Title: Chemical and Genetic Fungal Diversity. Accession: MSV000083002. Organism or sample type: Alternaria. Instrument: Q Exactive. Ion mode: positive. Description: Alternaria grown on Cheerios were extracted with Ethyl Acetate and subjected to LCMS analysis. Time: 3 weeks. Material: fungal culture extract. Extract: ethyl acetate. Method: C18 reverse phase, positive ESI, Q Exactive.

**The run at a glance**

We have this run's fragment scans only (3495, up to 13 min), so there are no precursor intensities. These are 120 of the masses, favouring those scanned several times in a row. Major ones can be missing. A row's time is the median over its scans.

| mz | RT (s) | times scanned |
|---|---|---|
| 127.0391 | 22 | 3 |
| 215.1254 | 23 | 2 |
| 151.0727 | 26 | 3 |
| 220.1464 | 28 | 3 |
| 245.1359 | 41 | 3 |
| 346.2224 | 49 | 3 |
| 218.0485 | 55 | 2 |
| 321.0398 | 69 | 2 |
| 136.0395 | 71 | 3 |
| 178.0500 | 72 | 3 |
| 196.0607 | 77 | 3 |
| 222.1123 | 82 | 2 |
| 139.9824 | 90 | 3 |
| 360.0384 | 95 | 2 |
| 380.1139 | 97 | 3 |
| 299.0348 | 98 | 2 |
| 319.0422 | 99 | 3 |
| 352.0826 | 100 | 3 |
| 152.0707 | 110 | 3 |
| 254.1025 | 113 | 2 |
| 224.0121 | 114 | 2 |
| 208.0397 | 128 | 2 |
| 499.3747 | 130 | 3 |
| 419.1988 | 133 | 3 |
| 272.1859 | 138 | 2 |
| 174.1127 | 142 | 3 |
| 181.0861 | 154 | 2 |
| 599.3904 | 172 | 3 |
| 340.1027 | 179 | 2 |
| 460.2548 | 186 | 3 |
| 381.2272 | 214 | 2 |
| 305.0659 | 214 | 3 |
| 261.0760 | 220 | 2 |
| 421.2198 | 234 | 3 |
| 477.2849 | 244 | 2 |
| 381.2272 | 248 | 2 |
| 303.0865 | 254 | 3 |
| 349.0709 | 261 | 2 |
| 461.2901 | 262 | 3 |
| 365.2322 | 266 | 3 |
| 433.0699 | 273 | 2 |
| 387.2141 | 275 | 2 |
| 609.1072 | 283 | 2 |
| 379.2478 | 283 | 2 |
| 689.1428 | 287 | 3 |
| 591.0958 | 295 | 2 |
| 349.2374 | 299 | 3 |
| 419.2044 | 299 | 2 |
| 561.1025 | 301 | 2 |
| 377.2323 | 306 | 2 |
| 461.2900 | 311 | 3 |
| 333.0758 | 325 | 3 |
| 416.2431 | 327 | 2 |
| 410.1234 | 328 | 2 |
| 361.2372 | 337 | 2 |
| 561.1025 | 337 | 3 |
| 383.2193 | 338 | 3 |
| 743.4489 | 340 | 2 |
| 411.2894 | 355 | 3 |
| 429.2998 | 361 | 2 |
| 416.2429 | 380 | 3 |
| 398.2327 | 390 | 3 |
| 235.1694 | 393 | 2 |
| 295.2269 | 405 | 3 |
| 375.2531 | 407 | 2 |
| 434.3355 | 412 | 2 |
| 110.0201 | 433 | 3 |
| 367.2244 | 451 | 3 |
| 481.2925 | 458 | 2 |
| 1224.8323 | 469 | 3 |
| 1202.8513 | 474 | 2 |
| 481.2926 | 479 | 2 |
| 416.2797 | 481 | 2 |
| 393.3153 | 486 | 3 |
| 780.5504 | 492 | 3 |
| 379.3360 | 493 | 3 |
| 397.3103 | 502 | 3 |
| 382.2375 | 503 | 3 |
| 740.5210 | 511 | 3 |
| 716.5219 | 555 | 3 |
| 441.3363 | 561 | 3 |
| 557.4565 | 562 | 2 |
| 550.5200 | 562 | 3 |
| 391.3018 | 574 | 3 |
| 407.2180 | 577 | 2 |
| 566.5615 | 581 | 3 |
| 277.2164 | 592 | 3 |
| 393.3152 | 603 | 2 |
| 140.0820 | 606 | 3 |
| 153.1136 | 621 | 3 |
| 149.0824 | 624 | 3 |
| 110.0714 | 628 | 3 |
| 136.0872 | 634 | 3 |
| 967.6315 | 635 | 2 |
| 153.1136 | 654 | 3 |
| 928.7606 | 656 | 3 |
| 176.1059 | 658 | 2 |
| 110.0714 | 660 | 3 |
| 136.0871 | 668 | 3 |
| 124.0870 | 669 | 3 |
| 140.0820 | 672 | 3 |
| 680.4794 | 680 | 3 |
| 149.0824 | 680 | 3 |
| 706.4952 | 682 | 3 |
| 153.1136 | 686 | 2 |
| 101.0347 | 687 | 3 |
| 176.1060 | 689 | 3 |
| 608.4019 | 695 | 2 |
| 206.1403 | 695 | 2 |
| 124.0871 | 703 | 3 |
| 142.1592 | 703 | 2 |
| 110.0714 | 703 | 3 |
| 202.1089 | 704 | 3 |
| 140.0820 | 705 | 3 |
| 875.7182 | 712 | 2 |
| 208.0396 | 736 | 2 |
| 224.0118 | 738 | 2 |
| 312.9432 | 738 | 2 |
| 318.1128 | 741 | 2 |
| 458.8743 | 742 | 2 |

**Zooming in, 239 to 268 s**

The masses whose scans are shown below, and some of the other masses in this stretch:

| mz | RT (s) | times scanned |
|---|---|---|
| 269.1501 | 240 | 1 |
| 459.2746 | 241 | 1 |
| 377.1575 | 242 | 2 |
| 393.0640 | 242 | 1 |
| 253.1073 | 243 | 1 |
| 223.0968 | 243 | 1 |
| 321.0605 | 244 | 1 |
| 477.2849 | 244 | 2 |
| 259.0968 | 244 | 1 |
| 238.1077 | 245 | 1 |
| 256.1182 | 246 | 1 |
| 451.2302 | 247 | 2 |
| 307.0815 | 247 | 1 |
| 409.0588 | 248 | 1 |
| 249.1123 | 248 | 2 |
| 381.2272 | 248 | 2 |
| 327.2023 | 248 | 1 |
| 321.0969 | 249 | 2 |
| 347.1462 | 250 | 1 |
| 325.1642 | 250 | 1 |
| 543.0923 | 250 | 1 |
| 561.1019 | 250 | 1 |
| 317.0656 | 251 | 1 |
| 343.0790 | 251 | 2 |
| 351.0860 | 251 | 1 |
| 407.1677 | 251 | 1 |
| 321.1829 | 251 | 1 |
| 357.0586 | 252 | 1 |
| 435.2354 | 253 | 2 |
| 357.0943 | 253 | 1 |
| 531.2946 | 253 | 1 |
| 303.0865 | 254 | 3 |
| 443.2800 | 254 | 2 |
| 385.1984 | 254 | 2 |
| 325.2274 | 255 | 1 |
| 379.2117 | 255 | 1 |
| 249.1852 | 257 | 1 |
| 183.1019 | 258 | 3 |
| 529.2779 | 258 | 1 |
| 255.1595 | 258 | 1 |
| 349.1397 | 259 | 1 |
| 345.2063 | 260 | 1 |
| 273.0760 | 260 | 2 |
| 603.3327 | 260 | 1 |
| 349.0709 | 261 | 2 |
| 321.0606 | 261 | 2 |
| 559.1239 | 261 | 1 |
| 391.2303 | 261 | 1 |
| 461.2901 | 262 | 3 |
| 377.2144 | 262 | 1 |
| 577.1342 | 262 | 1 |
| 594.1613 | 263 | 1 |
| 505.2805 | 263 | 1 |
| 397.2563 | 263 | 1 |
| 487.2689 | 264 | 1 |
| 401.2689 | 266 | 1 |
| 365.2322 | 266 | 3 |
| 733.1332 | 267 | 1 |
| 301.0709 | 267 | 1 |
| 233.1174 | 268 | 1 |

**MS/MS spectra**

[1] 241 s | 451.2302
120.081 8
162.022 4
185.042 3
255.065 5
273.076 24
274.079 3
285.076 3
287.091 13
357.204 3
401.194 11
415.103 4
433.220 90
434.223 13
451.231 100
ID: C22H36NaO8+; most likely C22H36O8 as [M+Na]+. No structure assigned.
Assigned peaks: 451.231: C22H36NaO8+ (precursor); 433.220: C22H34NaO7+ (H2O lost)

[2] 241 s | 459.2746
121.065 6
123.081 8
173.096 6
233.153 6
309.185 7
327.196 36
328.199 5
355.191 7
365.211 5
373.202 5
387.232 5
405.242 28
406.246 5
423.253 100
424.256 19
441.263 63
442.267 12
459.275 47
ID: Ion formula C27H39O6+; adduct and structure open. Class: Steroids and steroid derivatives.
Assigned peaks: 459.275: C27H39O6+ (precursor); 441.263: C27H37O5+ (H2O lost); 423.253: C27H35O4+ (2 H2O lost); 405.242: C27H33O3+ (3 H2O lost); 387.232: C27H31O2+; 373.202: C22H29O5+ (C5H10O lost); 365.211: C24H29O3+; 355.191: C22H27O4+; 327.196: C21H27O3+; 309.185: C21H25O2+; 233.153: C15H21O2+; 173.096: C12H13O+; 123.081: C8H11O+; 121.065: C8H9O+

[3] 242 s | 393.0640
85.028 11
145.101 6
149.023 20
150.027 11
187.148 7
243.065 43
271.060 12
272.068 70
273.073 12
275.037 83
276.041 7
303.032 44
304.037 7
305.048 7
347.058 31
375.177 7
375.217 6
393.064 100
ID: C18H17O8S+; most likely C18H16O8S as [M+H]+. No structure assigned.
Assigned peaks: 393.064: C18H17O8S+ (precursor); 347.058: C17H15O6S+ (CH2O2 lost); 305.048: C15H13O5S+ (C3H4O3 lost); 303.032: C15H11O5S+ (C3H6O3 lost); 275.037: C14H11O4S+; 272.068: C15H12O5+•; 271.060: C15H11O5+; 243.065: C14H11O4+; 149.023: C8H5O3+; 145.101: C11H13+; 85.028: C4H5O2+

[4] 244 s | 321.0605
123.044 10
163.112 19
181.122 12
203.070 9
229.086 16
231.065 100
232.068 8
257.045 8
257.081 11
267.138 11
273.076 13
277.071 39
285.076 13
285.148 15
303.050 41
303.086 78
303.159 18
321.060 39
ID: [M+H]+ of C15H12O8; a weak lead is alternarian acid, COc1cc(O)c(C(=O)O)c(-c2c(C)cc(C(=O)O)oc2=O)c1 or something close to it.
Assigned peaks: 321.060: C15H13O8+ (precursor); 303.050: C15H11O7+ (H2O lost); 277.071: C14H13O6+ (CO2 lost); 257.045: C14H9O5+ (CH2O2 + H2O lost); 231.065: C13H11O4+ (C2H2O4 lost); 203.070: C12H11O3+; 123.044: C7H7O2+
Structure candidates for C15H12O8 [M+H]+, most likely first: alternarian acid, COc1cc(O)c(C(=O)O)c(-c2c(C)cc(C(=O)O)oc2=O)c1: 0.09; Alternatain B, COc1cc(O)c(C(=O)O)c(-c2cc(=O)oc(C(=O)O)c2C)c1: 0.05; not listed: 0.86

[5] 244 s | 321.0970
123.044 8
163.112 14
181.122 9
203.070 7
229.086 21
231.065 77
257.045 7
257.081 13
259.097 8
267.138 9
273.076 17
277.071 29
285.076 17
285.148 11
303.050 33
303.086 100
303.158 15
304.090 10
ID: C16H17O7+; most likely C16H16O7 as [M+H]+. No structure assigned.
Assigned peaks: 303.086: C16H15O6+ (H2O lost); 285.076: C16H13O5+ (2 H2O lost); 277.071: C14H13O6+ (C2H4O lost); 273.076: C15H13O5+ (CH4O2 lost); 259.097: C15H15O4+ (CH2O3 lost); 257.081: C15H13O4+ (CH2O2 + H2O lost); 257.045: C14H9O5+; 231.065: C13H11O4+ (C3H6O3 lost); 229.086: C14H13O3+ (C2H4O4 lost); 203.070: C12H11O3+; 123.044: C7H7O2+

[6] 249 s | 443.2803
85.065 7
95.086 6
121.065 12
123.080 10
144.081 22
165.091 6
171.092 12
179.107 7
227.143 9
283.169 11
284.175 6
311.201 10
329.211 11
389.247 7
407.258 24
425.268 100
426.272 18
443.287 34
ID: C27H39O5+; most likely C27H38O5 as [M+H]+. No structure assigned.
Assigned peaks: 425.268: C27H37O4+ (H2O lost); 407.258: C27H35O3+ (2 H2O lost); 389.247: C27H33O2+ (3 H2O lost); 329.211: C21H29O3+; 311.201: C21H27O2+; 283.169: C19H23O2+; 227.143: C16H19O+; 179.107: C11H15O2+; 165.091: C10H13O2+; 123.080: C8H11O+; 121.065: C8H9O+; 95.086: C7H11+; 85.065: C5H9O+
Structure candidates for C27H38O5 [M+H]+, most likely first: CC1CCC2(OC1)OC1CC3C4CC=C5CC(=O)CCC5(C)C4CC(=O)C3(C)C1(O)C2C: 0.13; not listed: 0.87

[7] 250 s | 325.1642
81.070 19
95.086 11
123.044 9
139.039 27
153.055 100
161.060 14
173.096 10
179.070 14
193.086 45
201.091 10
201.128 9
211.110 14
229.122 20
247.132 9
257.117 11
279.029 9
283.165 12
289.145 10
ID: C17H25O6+; most likely C17H24O6 as [M+H]+. No structure assigned.
Assigned peaks: 289.145: C17H21O4+ (2 H2O lost); 257.117: C16H17O3+; 247.132: C15H19O3+ (C2H6O3 lost); 229.122: C15H17O2+; 201.128: C14H17O+; 193.086: C11H13O3+; 179.070: C10H11O3+; 173.096: C12H13O+; 161.060: C10H9O2+; 153.055: C8H9O3+; 139.039: C7H7O3+; 123.044: C7H7O2+; 95.086: C7H11+; 81.070: C6H9+

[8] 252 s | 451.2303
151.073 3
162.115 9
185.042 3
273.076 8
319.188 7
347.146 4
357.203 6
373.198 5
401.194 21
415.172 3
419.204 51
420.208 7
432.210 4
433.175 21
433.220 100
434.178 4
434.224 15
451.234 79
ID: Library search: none. No confident formula. Precursor loses H2O to 433.220, CH4O to 419.204.

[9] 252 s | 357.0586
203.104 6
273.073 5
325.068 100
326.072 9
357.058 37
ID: Ion formula probably C16H14NaO8+.

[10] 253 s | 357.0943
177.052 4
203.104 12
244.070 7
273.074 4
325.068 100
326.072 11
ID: C17H18NaO7+; most likely C17H18O7 as [M+Na]+. No structure assigned.
Assigned peaks: 325.068: C16H14NaO6+ (CH4O lost)

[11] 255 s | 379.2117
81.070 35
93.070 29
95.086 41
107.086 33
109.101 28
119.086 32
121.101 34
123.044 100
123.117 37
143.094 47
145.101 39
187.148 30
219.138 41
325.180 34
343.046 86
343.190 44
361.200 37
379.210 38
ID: C21H31O6+; most likely C21H30O6 as [M+H]+. No structure assigned.
Assigned peaks: 379.210: C21H31O6+ (precursor); 361.200: C21H29O5+ (H2O lost); 343.190: C21H27O4+ (2 H2O lost); 325.180: C21H25O3+ (3 H2O lost); 219.138: C14H19O2+; 187.148: C14H19+; 145.101: C11H13+; 123.117: C9H15+; 123.044: C7H7O2+; 119.086: C9H11+; 109.101: C8H13+; 107.086: C8H11+; 95.086: C7H11+; 93.070: C7H9+; 81.070: C6H9+

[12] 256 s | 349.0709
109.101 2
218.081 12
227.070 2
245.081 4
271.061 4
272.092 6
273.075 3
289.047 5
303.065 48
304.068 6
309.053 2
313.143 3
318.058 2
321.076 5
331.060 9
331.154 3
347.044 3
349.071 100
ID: C20H13O6+; most likely C20H12O6 as [M+H]+. No structure assigned.
Assigned peaks: 349.071: C20H13O6+ (precursor); 331.060: C20H11O5+ (H2O lost); 321.076: C19H13O5+ (CO lost); 303.065: C19H11O4+ (CH2O2 lost)

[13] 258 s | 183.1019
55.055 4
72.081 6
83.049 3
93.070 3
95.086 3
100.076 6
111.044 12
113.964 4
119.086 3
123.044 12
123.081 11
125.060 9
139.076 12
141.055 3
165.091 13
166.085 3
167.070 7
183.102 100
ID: C10H15O3+; most likely C10H14O3 as [M+H]+. No structure assigned.
Assigned peaks: 183.102: C10H15O3+ (precursor); 167.070: C9H11O3+ (CH4 lost); 165.091: C10H13O2+ (H2O lost); 141.055: C7H9O3+ (C3H6 lost); 139.076: C8H11O2+ (C2H4O lost); 125.060: C7H9O2+ (C3H6O lost); 123.081: C8H11O+ (C2H4O2 lost); 123.044: C7H7O2+ (C3H8O lost); 119.086: C9H11+ (CH2O2 + H2O lost); 111.044: C6H7O2+ (C4H8O lost); 95.086: C7H11+ (C3H4O3 lost); 93.070: C7H9+ (C3H6O3 lost); 83.049: C5H7O+; 55.055: C4H7+

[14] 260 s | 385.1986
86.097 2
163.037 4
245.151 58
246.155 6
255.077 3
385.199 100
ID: C21H30NaO5+; most likely C21H30O5 as [M+Na]+. No structure assigned.
Assigned peaks: 385.199: C21H30NaO5+ (precursor); 245.151: C14H22NaO2+; 163.037: C7H8NaO3+
Structure candidates for C21H30O5 [M+Na]+, most likely first: Talarolutin A, CC1CC(=O)C2=C(O1)OC1(C)CCC3C(C)(C)C(O)CC(=O)C3(C)C1C2: 0.09; CC1CC(=O)C2=C(O1)OC1(C)CCC3(O)C(C)(C)CCC(=O)C3(C)C1C2: 0.06; not listed: 0.85

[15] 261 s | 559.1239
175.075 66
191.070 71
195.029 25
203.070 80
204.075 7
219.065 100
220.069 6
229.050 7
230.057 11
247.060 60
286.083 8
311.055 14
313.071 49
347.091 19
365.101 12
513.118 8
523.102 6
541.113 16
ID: Ion formula C30H23O11+; adduct and structure open.
Assigned peaks: 541.113: C30H21O10+ (H2O lost); 523.102: C30H19O9+ (2 H2O lost); 513.118: C29H21O9+ (CH2O2 lost); 365.101: C21H17O6+; 347.091: C21H15O5+; 313.071: C17H13O6+; 311.055: C17H11O6+; 247.060: C13H11O5+; 230.057: C13H10O4+•; 229.050: C13H9O4+; 219.065: C12H11O4+; 203.070: C12H11O3+; 195.029: C9H7O5+; 191.070: C11H11O3+; 175.075: C11H11O2+

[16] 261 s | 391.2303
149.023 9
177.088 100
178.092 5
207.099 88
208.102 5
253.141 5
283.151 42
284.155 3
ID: Neutral formula C15H30N6O6 ([M+H]+); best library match Hexa(methoxymethyl)melamine, SMILES COCN(COC)c1nc(N(COC)COC)nc(N(COC)COC)n1. (Organonitrogen compounds).
Assigned peaks: 207.099: C8H11N6O+; 177.088: C7H9N6+

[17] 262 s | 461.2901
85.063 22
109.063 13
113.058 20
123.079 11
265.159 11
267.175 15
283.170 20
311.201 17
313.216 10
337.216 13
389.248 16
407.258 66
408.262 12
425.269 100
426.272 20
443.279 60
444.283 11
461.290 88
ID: C27H41O6+; most likely C27H40O6 as [M+H]+. No structure assigned.
Assigned peaks: 461.290: C27H41O6+ (precursor); 443.279: C27H39O5+ (H2O lost); 425.269: C27H37O4+ (2 H2O lost); 407.258: C27H35O3+ (3 H2O lost); 389.248: C27H33O2+; 313.216: C21H29O2+; 311.201: C21H27O2+; 283.170: C19H23O2+; 267.175: C19H23O+

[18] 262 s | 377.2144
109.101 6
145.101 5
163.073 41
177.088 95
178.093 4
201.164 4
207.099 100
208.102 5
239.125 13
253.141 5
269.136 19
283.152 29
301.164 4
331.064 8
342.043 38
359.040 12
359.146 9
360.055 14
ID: C14H28N6O6, seen as [M+H]+; assigned to COCN(CO)c1nc(N(COC)COC)nc(N(COC)COC)n1. Class: Organonitrogen compounds.
Assigned peaks: 283.152: C11H19N6O3+; 207.099: C8H11N6O+; 177.088: C7H9N6+; 163.073: C6H7N6+; 109.101: C8H13+
Structure candidates for C14H28N6O6 [M+H]+, most likely first: COCN(CO)c1nc(N(COC)COC)nc(N(COC)COC)n1: 0.91; not listed: 0.09

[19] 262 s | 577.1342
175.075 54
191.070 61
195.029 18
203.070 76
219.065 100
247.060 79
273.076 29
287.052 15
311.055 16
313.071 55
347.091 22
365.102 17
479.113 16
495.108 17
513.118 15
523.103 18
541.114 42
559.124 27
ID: C30H25O12+; most likely C30H24O12 as [M+H]+. No structure assigned.
Assigned peaks: 559.124: C30H23O11+ (H2O lost); 541.114: C30H21O10+ (2 H2O lost); 523.103: C30H19O9+ (3 H2O lost); 513.118: C29H21O9+ (CH2O2 + H2O lost); 495.108: C29H19O8+; 479.113: C29H19O7+; 365.102: C21H17O6+; 347.091: C21H15O5+; 313.071: C17H13O6+; 311.055: C17H11O6+; 273.076: C15H13O5+; 247.060: C13H11O5+; 219.065: C12H11O4+; 203.070: C12H11O3+; 195.029: C9H7O5+; 191.070: C11H11O3+; 175.075: C11H11O2+

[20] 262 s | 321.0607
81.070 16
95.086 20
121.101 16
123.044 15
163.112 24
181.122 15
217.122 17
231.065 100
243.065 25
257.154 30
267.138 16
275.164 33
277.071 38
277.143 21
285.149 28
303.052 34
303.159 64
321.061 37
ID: C15H13O8+; most likely C15H12O8 as [M+H]+. No structure assigned.

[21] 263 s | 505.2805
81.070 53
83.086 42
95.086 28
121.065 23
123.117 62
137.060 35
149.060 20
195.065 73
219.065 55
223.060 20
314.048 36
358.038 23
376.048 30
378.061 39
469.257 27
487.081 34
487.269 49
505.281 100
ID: Ion formula C28H41O8+; adduct and structure open.
Assigned peaks: 505.281: C28H41O8+ (precursor); 487.269: C28H39O7+ (H2O lost); 223.060: C11H11O5+; 219.065: C12H11O4+; 195.065: C10H11O4+; 149.060: C9H9O2+; 137.060: C8H9O2+; 123.117: C9H15+; 121.065: C8H9O+; 95.086: C7H11+; 83.086: C6H11+; 81.070: C6H9+

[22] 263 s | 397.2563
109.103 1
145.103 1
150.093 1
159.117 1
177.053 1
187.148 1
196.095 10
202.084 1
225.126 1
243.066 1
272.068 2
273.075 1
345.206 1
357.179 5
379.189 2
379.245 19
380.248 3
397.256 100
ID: C20H38NaO6+; most likely C20H38O6 as [M+Na]+. No structure assigned. This scan alone may not settle the call.
Assigned peaks: 397.256: C20H38NaO6+ (precursor); 379.245: C20H36NaO5+ (H2O lost); 187.148: C14H19+; 159.117: C12H15+

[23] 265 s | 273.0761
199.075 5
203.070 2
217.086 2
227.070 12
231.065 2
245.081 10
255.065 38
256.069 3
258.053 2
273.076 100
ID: Ion formula C15H13O5+; adduct and structure open.
Assigned peaks: 273.076: C15H13O5+ (precursor); 255.065: C15H11O4+ (H2O lost); 245.081: C14H13O4+ (CO lost); 231.065: C13H11O4+ (C2H2O lost); 227.070: C14H11O3+ (CH2O2 lost); 217.086: C13H13O3+ (C2O2 lost); 203.070: C12H11O3+ (C3H2O2 lost); 199.075: C13H11O2+ (C2H2O3 lost)

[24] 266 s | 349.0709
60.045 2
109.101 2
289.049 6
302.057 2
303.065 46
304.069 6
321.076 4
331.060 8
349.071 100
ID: C20H13O6+; most likely C20H12O6 as [M+H]+. No structure assigned.
Assigned peaks: 349.071: C20H13O6+ (precursor); 331.060: C20H11O5+ (H2O lost); 321.076: C19H13O5+ (CO lost); 303.065: C19H11O4+ (CH2O2 lost)
Structure candidates for C20H12O6 [M+H]+, most likely first: O=c1ccc2c3c4c(c(O)cc3c3ccc(O)c1c3-2)C(O)C1OC1C=4O: 0.18; Daldinone B, O=C1C(O)c2c(O)cc3c(c2C2OC12)-c1ccc(O)c2c(O)ccc-3c12: 0.04; Altertoxin III, O=C1c2c(O)ccc3c2C(c2ccc(O)c4c2C3C2OC2C4=O)C2OC12: 0.04; O=C1c2c(O)ccc3c2C(C2OC12)C1c2c-3ccc(O)c2C(=O)C2OC21 (in silico): 0.04; not listed: 0.70

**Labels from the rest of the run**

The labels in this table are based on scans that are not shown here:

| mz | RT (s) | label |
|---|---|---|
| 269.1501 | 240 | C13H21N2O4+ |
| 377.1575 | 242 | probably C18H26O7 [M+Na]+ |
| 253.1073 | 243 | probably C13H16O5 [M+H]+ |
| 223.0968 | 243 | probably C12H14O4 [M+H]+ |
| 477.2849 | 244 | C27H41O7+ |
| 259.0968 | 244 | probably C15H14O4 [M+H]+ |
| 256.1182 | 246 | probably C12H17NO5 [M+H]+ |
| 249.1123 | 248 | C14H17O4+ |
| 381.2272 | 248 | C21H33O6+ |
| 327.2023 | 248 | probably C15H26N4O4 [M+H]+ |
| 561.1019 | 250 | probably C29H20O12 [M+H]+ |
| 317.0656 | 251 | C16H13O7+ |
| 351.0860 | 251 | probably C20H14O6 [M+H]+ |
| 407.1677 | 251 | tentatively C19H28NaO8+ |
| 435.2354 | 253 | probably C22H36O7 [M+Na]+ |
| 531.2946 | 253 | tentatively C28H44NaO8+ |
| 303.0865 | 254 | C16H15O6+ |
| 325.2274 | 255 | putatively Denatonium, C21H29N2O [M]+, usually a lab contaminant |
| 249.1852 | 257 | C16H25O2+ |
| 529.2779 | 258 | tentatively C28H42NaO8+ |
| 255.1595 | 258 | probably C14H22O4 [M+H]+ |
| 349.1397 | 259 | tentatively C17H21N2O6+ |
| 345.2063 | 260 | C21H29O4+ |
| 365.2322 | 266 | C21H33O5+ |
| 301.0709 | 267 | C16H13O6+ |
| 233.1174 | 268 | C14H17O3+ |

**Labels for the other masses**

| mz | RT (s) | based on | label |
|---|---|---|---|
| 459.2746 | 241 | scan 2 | C27H39O6+ |
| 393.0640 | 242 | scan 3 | probably C18H16O8S [M+H]+ |
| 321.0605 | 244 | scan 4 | tentatively alternarian acid or an isomer, C15H12O8 [M+H]+ |
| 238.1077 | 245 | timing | probably [M+H-H2O]+ of the molecule that gives 256.1182 (C12H17NO5) |
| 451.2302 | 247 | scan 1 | probably C22H36O8 [M+Na]+ |
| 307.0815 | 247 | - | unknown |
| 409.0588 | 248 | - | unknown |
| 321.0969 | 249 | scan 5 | probably C16H16O7 [M+H]+ |
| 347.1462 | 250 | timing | probably [M+Na]+ of the molecule that gives 325.1642 (C17H24O6) |
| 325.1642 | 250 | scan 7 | probably C17H24O6 [M+H]+ |
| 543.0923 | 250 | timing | probably [M+H-H2O]+ of the molecule that gives 561.1019 (C29H20O12) |
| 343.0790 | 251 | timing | probably [M+Na]+ of the molecule that gives 321.0969 (C16H16O7) |
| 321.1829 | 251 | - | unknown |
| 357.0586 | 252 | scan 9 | tentatively C16H14NaO8+ |
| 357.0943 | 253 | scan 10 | probably C17H18O7 [M+Na]+ |
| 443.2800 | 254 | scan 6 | probably C27H38O5 [M+H]+ |
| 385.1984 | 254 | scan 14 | probably C21H30O5 [M+Na]+ |
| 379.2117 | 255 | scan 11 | probably C21H30O6 [M+H]+ |
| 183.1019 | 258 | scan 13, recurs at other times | probably C10H14O3 [M+H]+ (perhaps background, or a peak's tail) |
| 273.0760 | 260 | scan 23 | C15H13O5+ |
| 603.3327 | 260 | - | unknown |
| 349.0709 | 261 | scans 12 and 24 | probably C20H12O6 [M+H]+ |
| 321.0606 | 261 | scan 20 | probably C15H12O8 [M+H]+ |
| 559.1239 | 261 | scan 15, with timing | probably [M+H-H2O]+ of the molecule that gives 577.1342 (C30H24O12) |
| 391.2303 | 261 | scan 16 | putatively Hexa(methoxymethyl)melamine, C15H30N6O6 [M+H]+, usually a lab contaminant |
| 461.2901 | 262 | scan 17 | probably C27H40O6 [M+H]+ |
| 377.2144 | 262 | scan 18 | COCN(CO)c1nc(N(COC)COC)nc(N(COC)COC)n1, C14H28N6O6 [M+H]+, usually a lab contaminant |
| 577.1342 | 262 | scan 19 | probably C30H24O12 [M+H]+ |
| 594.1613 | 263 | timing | probably [M+NH4]+ of the molecule that gives 577.1342 (C30H24O12) |
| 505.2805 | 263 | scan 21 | C28H41O8+ |
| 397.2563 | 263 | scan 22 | probably C20H38O6 [M+Na]+ |
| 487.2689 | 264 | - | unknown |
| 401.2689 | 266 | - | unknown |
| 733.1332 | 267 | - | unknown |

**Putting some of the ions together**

- At 246 s, 2 masses probably come from one molecule, C12H17NO5: 256.1182 [M+H]+ and 238.1077 [M+H-H2O]+.
- At 249 s, 2 masses probably come from one molecule, C16H16O7: 321.0969 [M+H]+ and 343.0790 [M+Na]+.
- At 250 s, 2 masses probably come from one molecule, C17H24O6: 325.1642 [M+H]+ and 347.1462 [M+Na]+.
- At 250 s, 2 masses probably come from one molecule, C29H20O12: 561.1019 [M+H]+ and 543.0923 [M+H-H2O]+.
- At 262 s, 3 masses probably come from one molecule, C30H24O12: 577.1342 [M+H]+, 594.1613 [M+NH4]+ and 559.1239 [M+H-H2O]+.